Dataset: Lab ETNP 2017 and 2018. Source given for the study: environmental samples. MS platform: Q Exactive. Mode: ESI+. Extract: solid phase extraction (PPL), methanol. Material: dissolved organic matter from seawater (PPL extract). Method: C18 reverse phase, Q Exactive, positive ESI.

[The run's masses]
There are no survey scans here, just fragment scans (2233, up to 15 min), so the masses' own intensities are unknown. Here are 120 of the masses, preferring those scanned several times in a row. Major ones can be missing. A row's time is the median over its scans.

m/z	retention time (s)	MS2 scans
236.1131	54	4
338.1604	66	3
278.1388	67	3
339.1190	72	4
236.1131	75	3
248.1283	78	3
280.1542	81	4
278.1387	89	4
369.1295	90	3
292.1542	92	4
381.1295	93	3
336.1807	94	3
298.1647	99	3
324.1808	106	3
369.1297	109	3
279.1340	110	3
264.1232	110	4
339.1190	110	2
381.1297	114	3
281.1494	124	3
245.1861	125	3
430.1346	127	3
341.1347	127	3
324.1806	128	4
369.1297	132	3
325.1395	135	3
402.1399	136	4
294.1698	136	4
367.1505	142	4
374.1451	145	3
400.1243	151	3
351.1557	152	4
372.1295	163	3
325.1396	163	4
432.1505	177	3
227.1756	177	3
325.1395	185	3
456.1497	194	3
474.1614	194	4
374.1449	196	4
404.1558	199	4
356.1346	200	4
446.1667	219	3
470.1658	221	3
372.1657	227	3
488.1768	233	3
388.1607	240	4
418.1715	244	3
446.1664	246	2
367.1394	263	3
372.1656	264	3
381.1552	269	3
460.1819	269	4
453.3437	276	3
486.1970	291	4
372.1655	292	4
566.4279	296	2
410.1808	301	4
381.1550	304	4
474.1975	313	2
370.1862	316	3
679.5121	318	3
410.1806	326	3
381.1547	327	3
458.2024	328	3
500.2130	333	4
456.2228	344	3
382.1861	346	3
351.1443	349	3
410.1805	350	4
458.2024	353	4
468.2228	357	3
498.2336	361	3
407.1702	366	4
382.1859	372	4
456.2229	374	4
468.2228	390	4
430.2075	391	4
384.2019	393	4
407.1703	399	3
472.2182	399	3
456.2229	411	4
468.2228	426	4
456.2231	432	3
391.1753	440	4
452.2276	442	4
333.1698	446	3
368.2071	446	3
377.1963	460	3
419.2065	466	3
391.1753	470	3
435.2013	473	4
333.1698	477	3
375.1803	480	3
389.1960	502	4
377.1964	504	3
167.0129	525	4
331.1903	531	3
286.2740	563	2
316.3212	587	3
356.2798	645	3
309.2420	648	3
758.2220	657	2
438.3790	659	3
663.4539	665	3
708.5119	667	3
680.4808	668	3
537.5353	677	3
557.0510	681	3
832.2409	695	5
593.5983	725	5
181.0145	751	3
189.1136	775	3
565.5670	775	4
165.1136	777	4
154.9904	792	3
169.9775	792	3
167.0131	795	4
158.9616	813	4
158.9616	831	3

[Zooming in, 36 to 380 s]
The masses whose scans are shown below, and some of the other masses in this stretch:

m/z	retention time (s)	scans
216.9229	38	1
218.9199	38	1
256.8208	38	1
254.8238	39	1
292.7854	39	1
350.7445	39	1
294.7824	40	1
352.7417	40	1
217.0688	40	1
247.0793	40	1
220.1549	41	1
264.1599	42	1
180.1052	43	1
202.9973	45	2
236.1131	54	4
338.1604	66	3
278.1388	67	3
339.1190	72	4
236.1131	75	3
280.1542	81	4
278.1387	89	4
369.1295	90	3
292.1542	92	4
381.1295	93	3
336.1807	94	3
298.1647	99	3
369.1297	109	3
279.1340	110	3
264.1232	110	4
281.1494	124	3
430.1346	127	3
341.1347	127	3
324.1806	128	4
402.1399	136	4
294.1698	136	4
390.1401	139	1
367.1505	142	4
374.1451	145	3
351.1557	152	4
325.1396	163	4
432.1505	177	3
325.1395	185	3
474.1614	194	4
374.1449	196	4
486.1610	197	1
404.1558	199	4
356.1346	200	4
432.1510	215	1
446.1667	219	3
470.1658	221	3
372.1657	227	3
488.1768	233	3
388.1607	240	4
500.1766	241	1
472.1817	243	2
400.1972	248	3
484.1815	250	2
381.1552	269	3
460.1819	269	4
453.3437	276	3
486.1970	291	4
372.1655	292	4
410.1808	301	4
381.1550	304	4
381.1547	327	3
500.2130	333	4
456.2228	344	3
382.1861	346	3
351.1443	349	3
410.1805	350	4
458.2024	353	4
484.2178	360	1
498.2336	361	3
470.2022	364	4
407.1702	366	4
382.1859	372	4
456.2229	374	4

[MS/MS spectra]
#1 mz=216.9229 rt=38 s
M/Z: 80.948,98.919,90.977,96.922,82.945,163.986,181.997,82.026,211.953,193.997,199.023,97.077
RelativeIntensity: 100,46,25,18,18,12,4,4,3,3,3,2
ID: Probably not a sample metabolite as such: salt cluster ion, C2O2ClF3Na3+. Confidence 0.97.

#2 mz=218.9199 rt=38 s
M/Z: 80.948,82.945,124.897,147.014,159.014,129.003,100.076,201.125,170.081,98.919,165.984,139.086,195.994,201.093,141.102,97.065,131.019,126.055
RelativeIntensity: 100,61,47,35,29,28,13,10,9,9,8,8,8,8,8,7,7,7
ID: No confident formula. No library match.

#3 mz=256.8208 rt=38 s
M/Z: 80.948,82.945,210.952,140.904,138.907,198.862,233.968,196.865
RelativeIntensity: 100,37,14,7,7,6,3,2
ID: Likely inorganic or metal-containing ion. Confidence 0.80.

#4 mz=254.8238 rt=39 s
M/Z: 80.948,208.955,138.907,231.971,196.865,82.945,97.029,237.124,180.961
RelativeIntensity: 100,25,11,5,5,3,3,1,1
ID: Likely inorganic or metal-containing ion. Confidence 0.80.

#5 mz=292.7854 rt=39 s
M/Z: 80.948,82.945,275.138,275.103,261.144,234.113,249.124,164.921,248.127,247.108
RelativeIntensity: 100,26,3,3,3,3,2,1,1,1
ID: Likely inorganic or metal-containing ion. Confidence 0.80.

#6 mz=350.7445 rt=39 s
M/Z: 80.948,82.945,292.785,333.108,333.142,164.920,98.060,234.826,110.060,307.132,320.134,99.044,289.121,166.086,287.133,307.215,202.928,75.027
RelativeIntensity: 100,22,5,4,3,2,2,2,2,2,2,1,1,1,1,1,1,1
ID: Likely inorganic or metal-containing ion. Confidence 0.80.

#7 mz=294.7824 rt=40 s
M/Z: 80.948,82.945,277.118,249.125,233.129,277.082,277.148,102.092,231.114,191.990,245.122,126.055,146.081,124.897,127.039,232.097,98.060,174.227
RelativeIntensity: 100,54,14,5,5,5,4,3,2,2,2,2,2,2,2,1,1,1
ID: Likely inorganic or metal-containing ion. Confidence 0.80.

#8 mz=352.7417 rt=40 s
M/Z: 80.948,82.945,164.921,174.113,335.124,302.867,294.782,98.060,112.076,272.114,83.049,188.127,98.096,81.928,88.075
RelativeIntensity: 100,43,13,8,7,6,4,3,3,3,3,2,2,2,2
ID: Likely inorganic or metal-containing ion. Confidence 0.80.

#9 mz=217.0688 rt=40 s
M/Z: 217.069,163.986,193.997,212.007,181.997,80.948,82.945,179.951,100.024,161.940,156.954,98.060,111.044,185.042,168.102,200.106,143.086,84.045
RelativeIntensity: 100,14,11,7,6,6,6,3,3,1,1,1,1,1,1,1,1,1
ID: Low-mass fragments fit 143.086 C11H11+, 111.044 C6H7O2+, 98.060 C5H8NO+, 84.045 C4H6NO+. No confident formula. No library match.

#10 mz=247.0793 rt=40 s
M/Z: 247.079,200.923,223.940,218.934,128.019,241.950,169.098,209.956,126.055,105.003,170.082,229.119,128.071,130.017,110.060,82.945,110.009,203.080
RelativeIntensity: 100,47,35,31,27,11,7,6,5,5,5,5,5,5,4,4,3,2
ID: Low-mass fragments fit 170.082 C8H12NO3+, 128.071 C6H10NO2+, 126.055 C6H8NO2+, 110.060 C6H8NO+. No confident formula. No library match.

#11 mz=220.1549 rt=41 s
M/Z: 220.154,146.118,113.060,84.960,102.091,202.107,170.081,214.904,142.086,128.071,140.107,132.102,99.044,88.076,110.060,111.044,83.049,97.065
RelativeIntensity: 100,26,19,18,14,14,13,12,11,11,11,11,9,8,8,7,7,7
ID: Likely formula C10H21NO4 ([M+H]+, ion C10H22NO4+). Confidence 0.86.
Peak assignments:
m/z 220.154 C10H22NO4+ (precursor)
m/z 146.118 C7H16NO2+ (loss of C3H6O2)
m/z 142.086 C7H12NO2+
m/z 140.107 C8H14NO+
m/z 132.102 C6H14NO2+ (loss of C4H8O2)
m/z 113.060 C6H9O2+
m/z 111.044 C6H7O2+
m/z 110.060 C6H8NO+
m/z 102.091 C5H12NO+ (loss of C5H10O3)
m/z 99.044 C5H7O2+
m/z 97.065 C6H9O+
m/z 88.076 C4H10NO+ (loss of C6H12O3)
m/z 83.049 C5H7O+

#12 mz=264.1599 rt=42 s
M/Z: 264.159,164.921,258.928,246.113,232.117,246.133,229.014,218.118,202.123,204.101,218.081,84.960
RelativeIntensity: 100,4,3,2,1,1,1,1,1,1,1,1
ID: The ion is C15H22NO3+. A better scan would help confirm this.

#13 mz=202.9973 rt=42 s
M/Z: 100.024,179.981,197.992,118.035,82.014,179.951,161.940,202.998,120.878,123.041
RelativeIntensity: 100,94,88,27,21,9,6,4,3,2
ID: Probably not a sample metabolite as such: magnesium adduct ion, MgC4H7N2O4S+. Confidence 0.50.

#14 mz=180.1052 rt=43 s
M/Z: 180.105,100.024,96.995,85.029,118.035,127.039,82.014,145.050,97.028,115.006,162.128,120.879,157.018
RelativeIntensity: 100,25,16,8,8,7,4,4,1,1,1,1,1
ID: No confident formula. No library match.

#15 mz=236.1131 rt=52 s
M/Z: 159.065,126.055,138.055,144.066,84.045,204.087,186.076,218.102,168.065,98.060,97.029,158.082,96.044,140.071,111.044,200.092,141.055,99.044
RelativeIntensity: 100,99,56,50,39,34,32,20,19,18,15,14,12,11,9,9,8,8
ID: Likely Methyl 2-acetamido-2-deoxy-glucopyranoside, COC1OC(CO)C(O)C(O)C1NC(C)=O or a close isomer (C9H17NO6, [M+H]+). Confidence 0.75. Likely class: Organooxygen compounds.
Peak assignments:
m/z 218.102 C9H16NO5+ (loss of H2O)
m/z 204.087 C8H14NO5+ (loss of CH4O)
m/z 200.092 C9H14NO4+ (loss of 2 H2O)
m/z 186.076 C8H12NO4+
m/z 168.065 C8H10NO3+
m/z 159.065 C7H11O4+ (loss of C2H7NO2)
m/z 158.082 C7H12NO3+ (loss of C2H6O3)
m/z 144.066 C6H10NO3+ (loss of C3H8O3)
m/z 141.055 C7H9O3+
m/z 140.071 C7H10NO2+
m/z 138.055 C7H8NO2+
m/z 126.055 C6H8NO2+
m/z 111.044 C6H7O2+
m/z 99.044 C5H7O2+ (loss of C4H11NO4)
m/z 98.060 C5H8NO+ (loss of C4H10O5)
m/z 97.029 C5H5O2+
m/z 96.044 C5H6NO+
m/z 84.045 C4H6NO+ (loss of C5H12O5)

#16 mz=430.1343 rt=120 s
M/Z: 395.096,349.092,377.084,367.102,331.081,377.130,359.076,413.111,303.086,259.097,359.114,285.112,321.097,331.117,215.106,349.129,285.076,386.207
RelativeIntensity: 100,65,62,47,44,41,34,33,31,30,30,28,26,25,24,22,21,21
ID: Likely formula C18H20O11 ([M+NH4]+, ion C18H24NO11+). Confidence 0.91.
Peak assignments:
m/z 395.096 C18H19O10+ (loss of H2O + NH3)
m/z 367.102 C17H19O9+ (loss of CH5NO2)
m/z 359.076 C18H15O8+
m/z 349.092 C17H17O8+
m/z 331.081 C17H15O7+
m/z 321.097 C16H17O7+ (loss of C2H7NO4)
m/z 303.086 C16H15O6+
m/z 285.112 C17H17O4+
m/z 285.076 C16H13O5+
m/z 259.097 C15H15O4+ (loss of C3H9NO7)
m/z 215.106 C14H15O2+

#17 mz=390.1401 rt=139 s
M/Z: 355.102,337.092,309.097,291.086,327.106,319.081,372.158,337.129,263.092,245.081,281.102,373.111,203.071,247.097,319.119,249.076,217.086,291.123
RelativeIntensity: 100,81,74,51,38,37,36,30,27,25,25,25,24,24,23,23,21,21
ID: Likely formula C16H20O10 ([M+NH4]+, ion C16H24NO10+). Confidence 0.98.
Peak assignments:
m/z 355.102 C16H19O9+ (loss of H2O + NH3)
m/z 337.092 C16H17O8+ (loss of 2 H2O + NH3)
m/z 327.106 C15H19O8+ (loss of CH5NO2)
m/z 319.081 C16H15O7+
m/z 309.097 C15H17O7+
m/z 291.086 C15H15O6+
m/z 281.102 C14H17O6+ (loss of C2H7NO4)
m/z 263.092 C14H15O5+
m/z 249.076 C13H13O5+
m/z 247.097 C14H15O4+
m/z 245.081 C14H13O4+
m/z 217.086 C13H13O3+
m/z 203.071 C12H11O3+

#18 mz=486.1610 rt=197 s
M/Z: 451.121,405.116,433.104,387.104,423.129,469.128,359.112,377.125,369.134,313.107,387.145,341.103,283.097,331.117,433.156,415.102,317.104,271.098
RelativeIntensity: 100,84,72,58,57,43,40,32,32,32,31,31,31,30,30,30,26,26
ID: The ion is C21H28NO12+. Confidence 0.94.
Peak assignments:
m/z 451.121 C21H23O11+ (loss of H2O + NH3)
m/z 433.156 C18H27NO11+•
m/z 423.129 C20H23O10+ (loss of CH5NO2)
m/z 415.102 C21H19O9+
m/z 405.116 C20H21O9+
m/z 377.125 C19H21O8+ (loss of C2H7NO4)
m/z 359.112 C19H19O7+
m/z 341.103 C19H17O6+
m/z 331.117 C18H19O6+ (loss of C3H9NO6)
m/z 317.104 C20H15NO3+•
m/z 313.107 C18H17O5+
m/z 271.098 C16H15O4+

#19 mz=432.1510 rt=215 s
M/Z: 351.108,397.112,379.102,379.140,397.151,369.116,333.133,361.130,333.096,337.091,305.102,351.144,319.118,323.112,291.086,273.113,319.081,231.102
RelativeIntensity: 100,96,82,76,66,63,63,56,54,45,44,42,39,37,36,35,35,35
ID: Likely formula C18H22O11 ([M+NH4]+, ion C18H26NO11+). Confidence 0.90.
Peak assignments:
m/z 397.112 C18H21O10+ (loss of H2O + NH3)
m/z 379.102 C18H19O9+ (loss of 2 H2O + NH3)
m/z 351.108 C17H19O8+
m/z 337.091 C16H17O8+
m/z 333.096 C17H17O7+
m/z 323.112 C16H19O7+ (loss of C2H7NO4)
m/z 319.118 C17H19O6+
m/z 319.081 C16H15O7+
m/z 305.102 C16H17O6+
m/z 291.086 C15H15O6+
m/z 273.113 C16H17O4+
m/z 231.102 C14H15O3+

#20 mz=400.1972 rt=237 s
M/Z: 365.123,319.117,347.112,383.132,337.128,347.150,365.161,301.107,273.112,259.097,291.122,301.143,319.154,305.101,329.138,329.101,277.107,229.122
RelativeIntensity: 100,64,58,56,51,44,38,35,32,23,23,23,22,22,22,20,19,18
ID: Likely formula C19H26O8 ([M+NH4]+, ion C19H30NO8+). Confidence 0.96.
Peak assignments:
m/z 365.161 C19H25O7+ (loss of H2O + NH3)
m/z 347.150 C19H23O6+ (loss of 2 H2O + NH3)
m/z 337.128 C17H21O7+
m/z 329.138 C19H21O5+
m/z 319.154 C18H23O5+
m/z 319.117 C17H19O6+
m/z 305.101 C16H17O6+
m/z 301.143 C18H21O4+
m/z 301.107 C17H17O5+
m/z 291.122 C16H19O5+
m/z 273.112 C16H17O4+

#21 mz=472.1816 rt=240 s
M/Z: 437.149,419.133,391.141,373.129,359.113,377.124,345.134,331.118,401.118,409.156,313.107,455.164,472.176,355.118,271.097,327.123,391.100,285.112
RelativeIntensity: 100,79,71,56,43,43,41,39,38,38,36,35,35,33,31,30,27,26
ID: The ion is C21H30NO11+. Confidence 1.00.
Peak assignments:
m/z 472.176 C21H30NO11+ (precursor)
m/z 419.133 C21H23O9+ (loss of 2 H2O + NH3)
m/z 409.156 C16H27NO11+•
m/z 377.124 C19H21O8+
m/z 373.129 C20H21O7+
m/z 359.113 C19H19O7+
m/z 355.118 C20H19O6+
m/z 345.134 C19H21O6+
m/z 331.118 C18H19O6+
m/z 327.123 C19H19O5+
m/z 313.107 C18H17O5+

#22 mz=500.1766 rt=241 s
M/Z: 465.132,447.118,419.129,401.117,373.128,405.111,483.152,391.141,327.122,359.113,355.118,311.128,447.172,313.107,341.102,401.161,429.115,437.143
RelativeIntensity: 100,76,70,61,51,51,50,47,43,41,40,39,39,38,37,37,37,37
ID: Tentative composition C22H30NO12+. A better scan would help confirm this. Confidence 0.77.
Peak assignments:
m/z 483.152 C22H27O12+ (loss of NH3)
m/z 447.172 C19H29NO11+•
m/z 437.143 C21H25O10+ (loss of CH5NO2)
m/z 373.128 C20H21O7+
m/z 359.113 C19H19O7+
m/z 355.118 C20H19O6+
m/z 341.102 C19H17O6+
m/z 327.122 C19H19O5+
m/z 311.128 C19H19O4+

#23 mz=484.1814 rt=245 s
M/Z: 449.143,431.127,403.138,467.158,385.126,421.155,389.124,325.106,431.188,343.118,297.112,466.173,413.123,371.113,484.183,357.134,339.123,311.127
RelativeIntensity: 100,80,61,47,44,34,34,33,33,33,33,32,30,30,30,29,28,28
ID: The ion is C22H30NO11+. Confidence 0.91.
Peak assignments:
m/z 484.183 C22H30NO11+ (precursor)
m/z 466.173 C22H28NO10+ (loss of H2O)
m/z 449.143 C22H25O10+ (loss of H2O + NH3)
m/z 413.123 C22H21O8+
m/z 403.138 C21H23O8+
m/z 389.124 C20H21O8+
m/z 371.113 C20H19O7+
m/z 357.134 C20H21O6+
m/z 343.118 C19H19O6+
m/z 339.123 C20H19O5+
m/z 325.106 C19H17O5+
m/z 311.127 C19H19O4+

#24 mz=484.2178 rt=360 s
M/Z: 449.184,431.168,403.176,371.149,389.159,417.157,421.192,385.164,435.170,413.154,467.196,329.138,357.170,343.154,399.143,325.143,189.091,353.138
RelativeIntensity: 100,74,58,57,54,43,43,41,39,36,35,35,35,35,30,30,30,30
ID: Likely formula C23H30O10 ([M+NH4]+, ion C23H34NO10+). Confidence 0.94.
Peak assignments:
m/z 403.176 C22H27O7+
m/z 399.143 C22H23O7+
m/z 389.159 C21H25O7+
m/z 385.164 C22H25O6+
m/z 371.149 C21H23O6+
m/z 357.170 C21H25O5+
m/z 353.138 C21H21O5+
m/z 343.154 C20H23O5+
m/z 325.143 C20H21O4+
m/z 189.091 C12H13O2+

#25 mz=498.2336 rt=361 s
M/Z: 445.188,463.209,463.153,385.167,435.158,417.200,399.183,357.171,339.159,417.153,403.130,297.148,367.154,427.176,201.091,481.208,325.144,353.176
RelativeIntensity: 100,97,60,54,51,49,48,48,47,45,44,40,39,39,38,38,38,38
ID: Tentative composition C24H36NO10+. Confidence 0.88.
Peak assignments:
m/z 481.208 C24H33O10+ (loss of NH3)
m/z 445.188 C24H29O8+ (loss of 2 H2O + NH3)
m/z 427.176 C24H27O7+
m/z 417.200 C19H31NO9+•
m/z 417.153 C22H25O8+
m/z 367.154 C22H23O5+
m/z 357.171 C21H25O5+
m/z 353.176 C22H25O4+
m/z 339.159 C21H23O4+
m/z 201.091 C13H13O2+

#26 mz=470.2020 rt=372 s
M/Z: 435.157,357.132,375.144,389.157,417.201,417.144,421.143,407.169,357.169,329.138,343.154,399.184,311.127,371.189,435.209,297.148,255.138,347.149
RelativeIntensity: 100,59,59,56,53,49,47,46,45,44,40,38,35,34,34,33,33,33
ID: The ion is C22H32NO10+. Confidence 0.99.
Peak assignments:
m/z 417.201 C19H31NO9+•
m/z 407.169 C21H27O8+ (loss of CH5NO2)
m/z 375.144 C20H23O7+
m/z 357.169 C21H25O5+
m/z 357.132 C20H21O6+
m/z 347.149 C19H23O6+ (loss of C3H9NO4)
m/z 343.154 C20H23O5+
m/z 329.138 C19H21O5+
m/z 311.127 C19H19O4+
m/z 297.148 C19H21O3+
m/z 255.138 C17H19O2+

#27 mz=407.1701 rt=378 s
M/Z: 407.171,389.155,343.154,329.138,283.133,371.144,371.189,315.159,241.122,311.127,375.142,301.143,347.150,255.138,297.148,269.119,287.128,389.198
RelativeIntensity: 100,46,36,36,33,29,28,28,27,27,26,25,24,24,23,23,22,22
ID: Likely formula C21H26O8 ([M+H]+, ion C21H27O8+). Confidence 0.75.
Peak assignments:
m/z 407.171 C21H27O8+ (precursor)
m/z 347.150 C19H23O6+ (loss of C2H4O2)
m/z 343.154 C20H23O5+ (loss of CH2O2 + H2O)
m/z 329.138 C19H21O5+ (loss of C2H6O3)
m/z 315.159 C19H23O4+ (loss of C2H4O4)
m/z 311.127 C19H19O4+
m/z 301.143 C18H21O4+ (loss of C3H6O4)
m/z 297.148 C19H21O3+ (loss of C2H6O5)
m/z 287.128 C17H19O4+ (loss of C4H8O4)
m/z 283.133 C18H19O3+ (loss of C3H8O5)
m/z 255.138 C17H19O2+ (loss of C4H8O6)
m/z 241.122 C16H17O2+ (loss of C5H10O6)

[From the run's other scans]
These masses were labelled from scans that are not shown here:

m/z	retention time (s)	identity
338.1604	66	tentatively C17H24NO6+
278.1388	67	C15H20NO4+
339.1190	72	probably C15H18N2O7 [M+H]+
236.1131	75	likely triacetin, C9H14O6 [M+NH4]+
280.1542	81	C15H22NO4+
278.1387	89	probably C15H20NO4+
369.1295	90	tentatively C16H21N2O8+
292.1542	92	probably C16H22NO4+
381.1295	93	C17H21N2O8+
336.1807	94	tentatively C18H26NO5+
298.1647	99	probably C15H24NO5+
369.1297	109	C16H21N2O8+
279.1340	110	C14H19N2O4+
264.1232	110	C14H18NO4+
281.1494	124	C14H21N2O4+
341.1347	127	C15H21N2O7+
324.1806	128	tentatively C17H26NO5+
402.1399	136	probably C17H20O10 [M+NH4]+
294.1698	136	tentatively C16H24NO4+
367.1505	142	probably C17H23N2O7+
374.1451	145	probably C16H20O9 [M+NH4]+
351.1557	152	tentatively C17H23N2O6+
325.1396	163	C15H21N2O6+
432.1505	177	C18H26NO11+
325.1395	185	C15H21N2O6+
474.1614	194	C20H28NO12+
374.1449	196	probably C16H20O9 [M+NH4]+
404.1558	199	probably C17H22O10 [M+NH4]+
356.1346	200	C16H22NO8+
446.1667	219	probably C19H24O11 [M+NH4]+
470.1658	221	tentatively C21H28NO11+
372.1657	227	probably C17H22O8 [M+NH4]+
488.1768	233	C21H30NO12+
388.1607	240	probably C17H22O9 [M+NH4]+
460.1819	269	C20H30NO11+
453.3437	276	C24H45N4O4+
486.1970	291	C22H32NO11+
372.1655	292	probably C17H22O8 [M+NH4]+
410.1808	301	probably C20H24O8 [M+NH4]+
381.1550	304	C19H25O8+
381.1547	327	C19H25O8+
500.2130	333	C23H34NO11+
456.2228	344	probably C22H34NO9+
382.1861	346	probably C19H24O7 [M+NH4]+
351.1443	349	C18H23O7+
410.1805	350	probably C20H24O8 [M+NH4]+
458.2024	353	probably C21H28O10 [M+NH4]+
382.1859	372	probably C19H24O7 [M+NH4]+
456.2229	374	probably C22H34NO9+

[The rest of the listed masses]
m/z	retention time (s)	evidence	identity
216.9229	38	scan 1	probably a salt cluster ion
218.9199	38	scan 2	no label
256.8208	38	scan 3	probably an inorganic or metal-containing ion
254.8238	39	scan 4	probably an inorganic or metal-containing ion
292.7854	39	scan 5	probably an inorganic or metal-containing ion
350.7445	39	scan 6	probably an inorganic or metal-containing ion
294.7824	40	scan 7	probably an inorganic or metal-containing ion
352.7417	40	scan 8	probably an inorganic or metal-containing ion
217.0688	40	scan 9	no label
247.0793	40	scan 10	no label
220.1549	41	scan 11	probably C10H21NO4 [M+H]+
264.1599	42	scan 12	probably C15H22NO3+
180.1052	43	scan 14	no label
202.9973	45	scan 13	probably a magnesium adduct ion
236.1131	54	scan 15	likely Methyl 2-acetamido-2-deoxy-glucopyranoside or an isomer, C9H17NO6 [M+H]+
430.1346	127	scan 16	probably C18H20O11 [M+NH4]+
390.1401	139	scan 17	probably C16H20O10 [M+NH4]+
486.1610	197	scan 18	C21H28NO12+
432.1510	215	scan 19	probably C18H22O11 [M+NH4]+
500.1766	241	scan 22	tentatively C22H30NO12+
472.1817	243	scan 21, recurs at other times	C21H30NO11+ (perhaps background, or a peak's tail)
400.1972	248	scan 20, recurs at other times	probably C19H26O8 [M+NH4]+ (perhaps background, or a peak's tail)
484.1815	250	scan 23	C22H30NO11+
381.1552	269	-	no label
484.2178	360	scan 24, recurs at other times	probably C23H30O10 [M+NH4]+ (perhaps background, or a peak's tail)
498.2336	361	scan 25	tentatively C24H36NO10+
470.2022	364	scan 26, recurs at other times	C22H32NO10+ (perhaps background, or a peak's tail)
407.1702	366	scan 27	probably C21H26O8 [M+H]+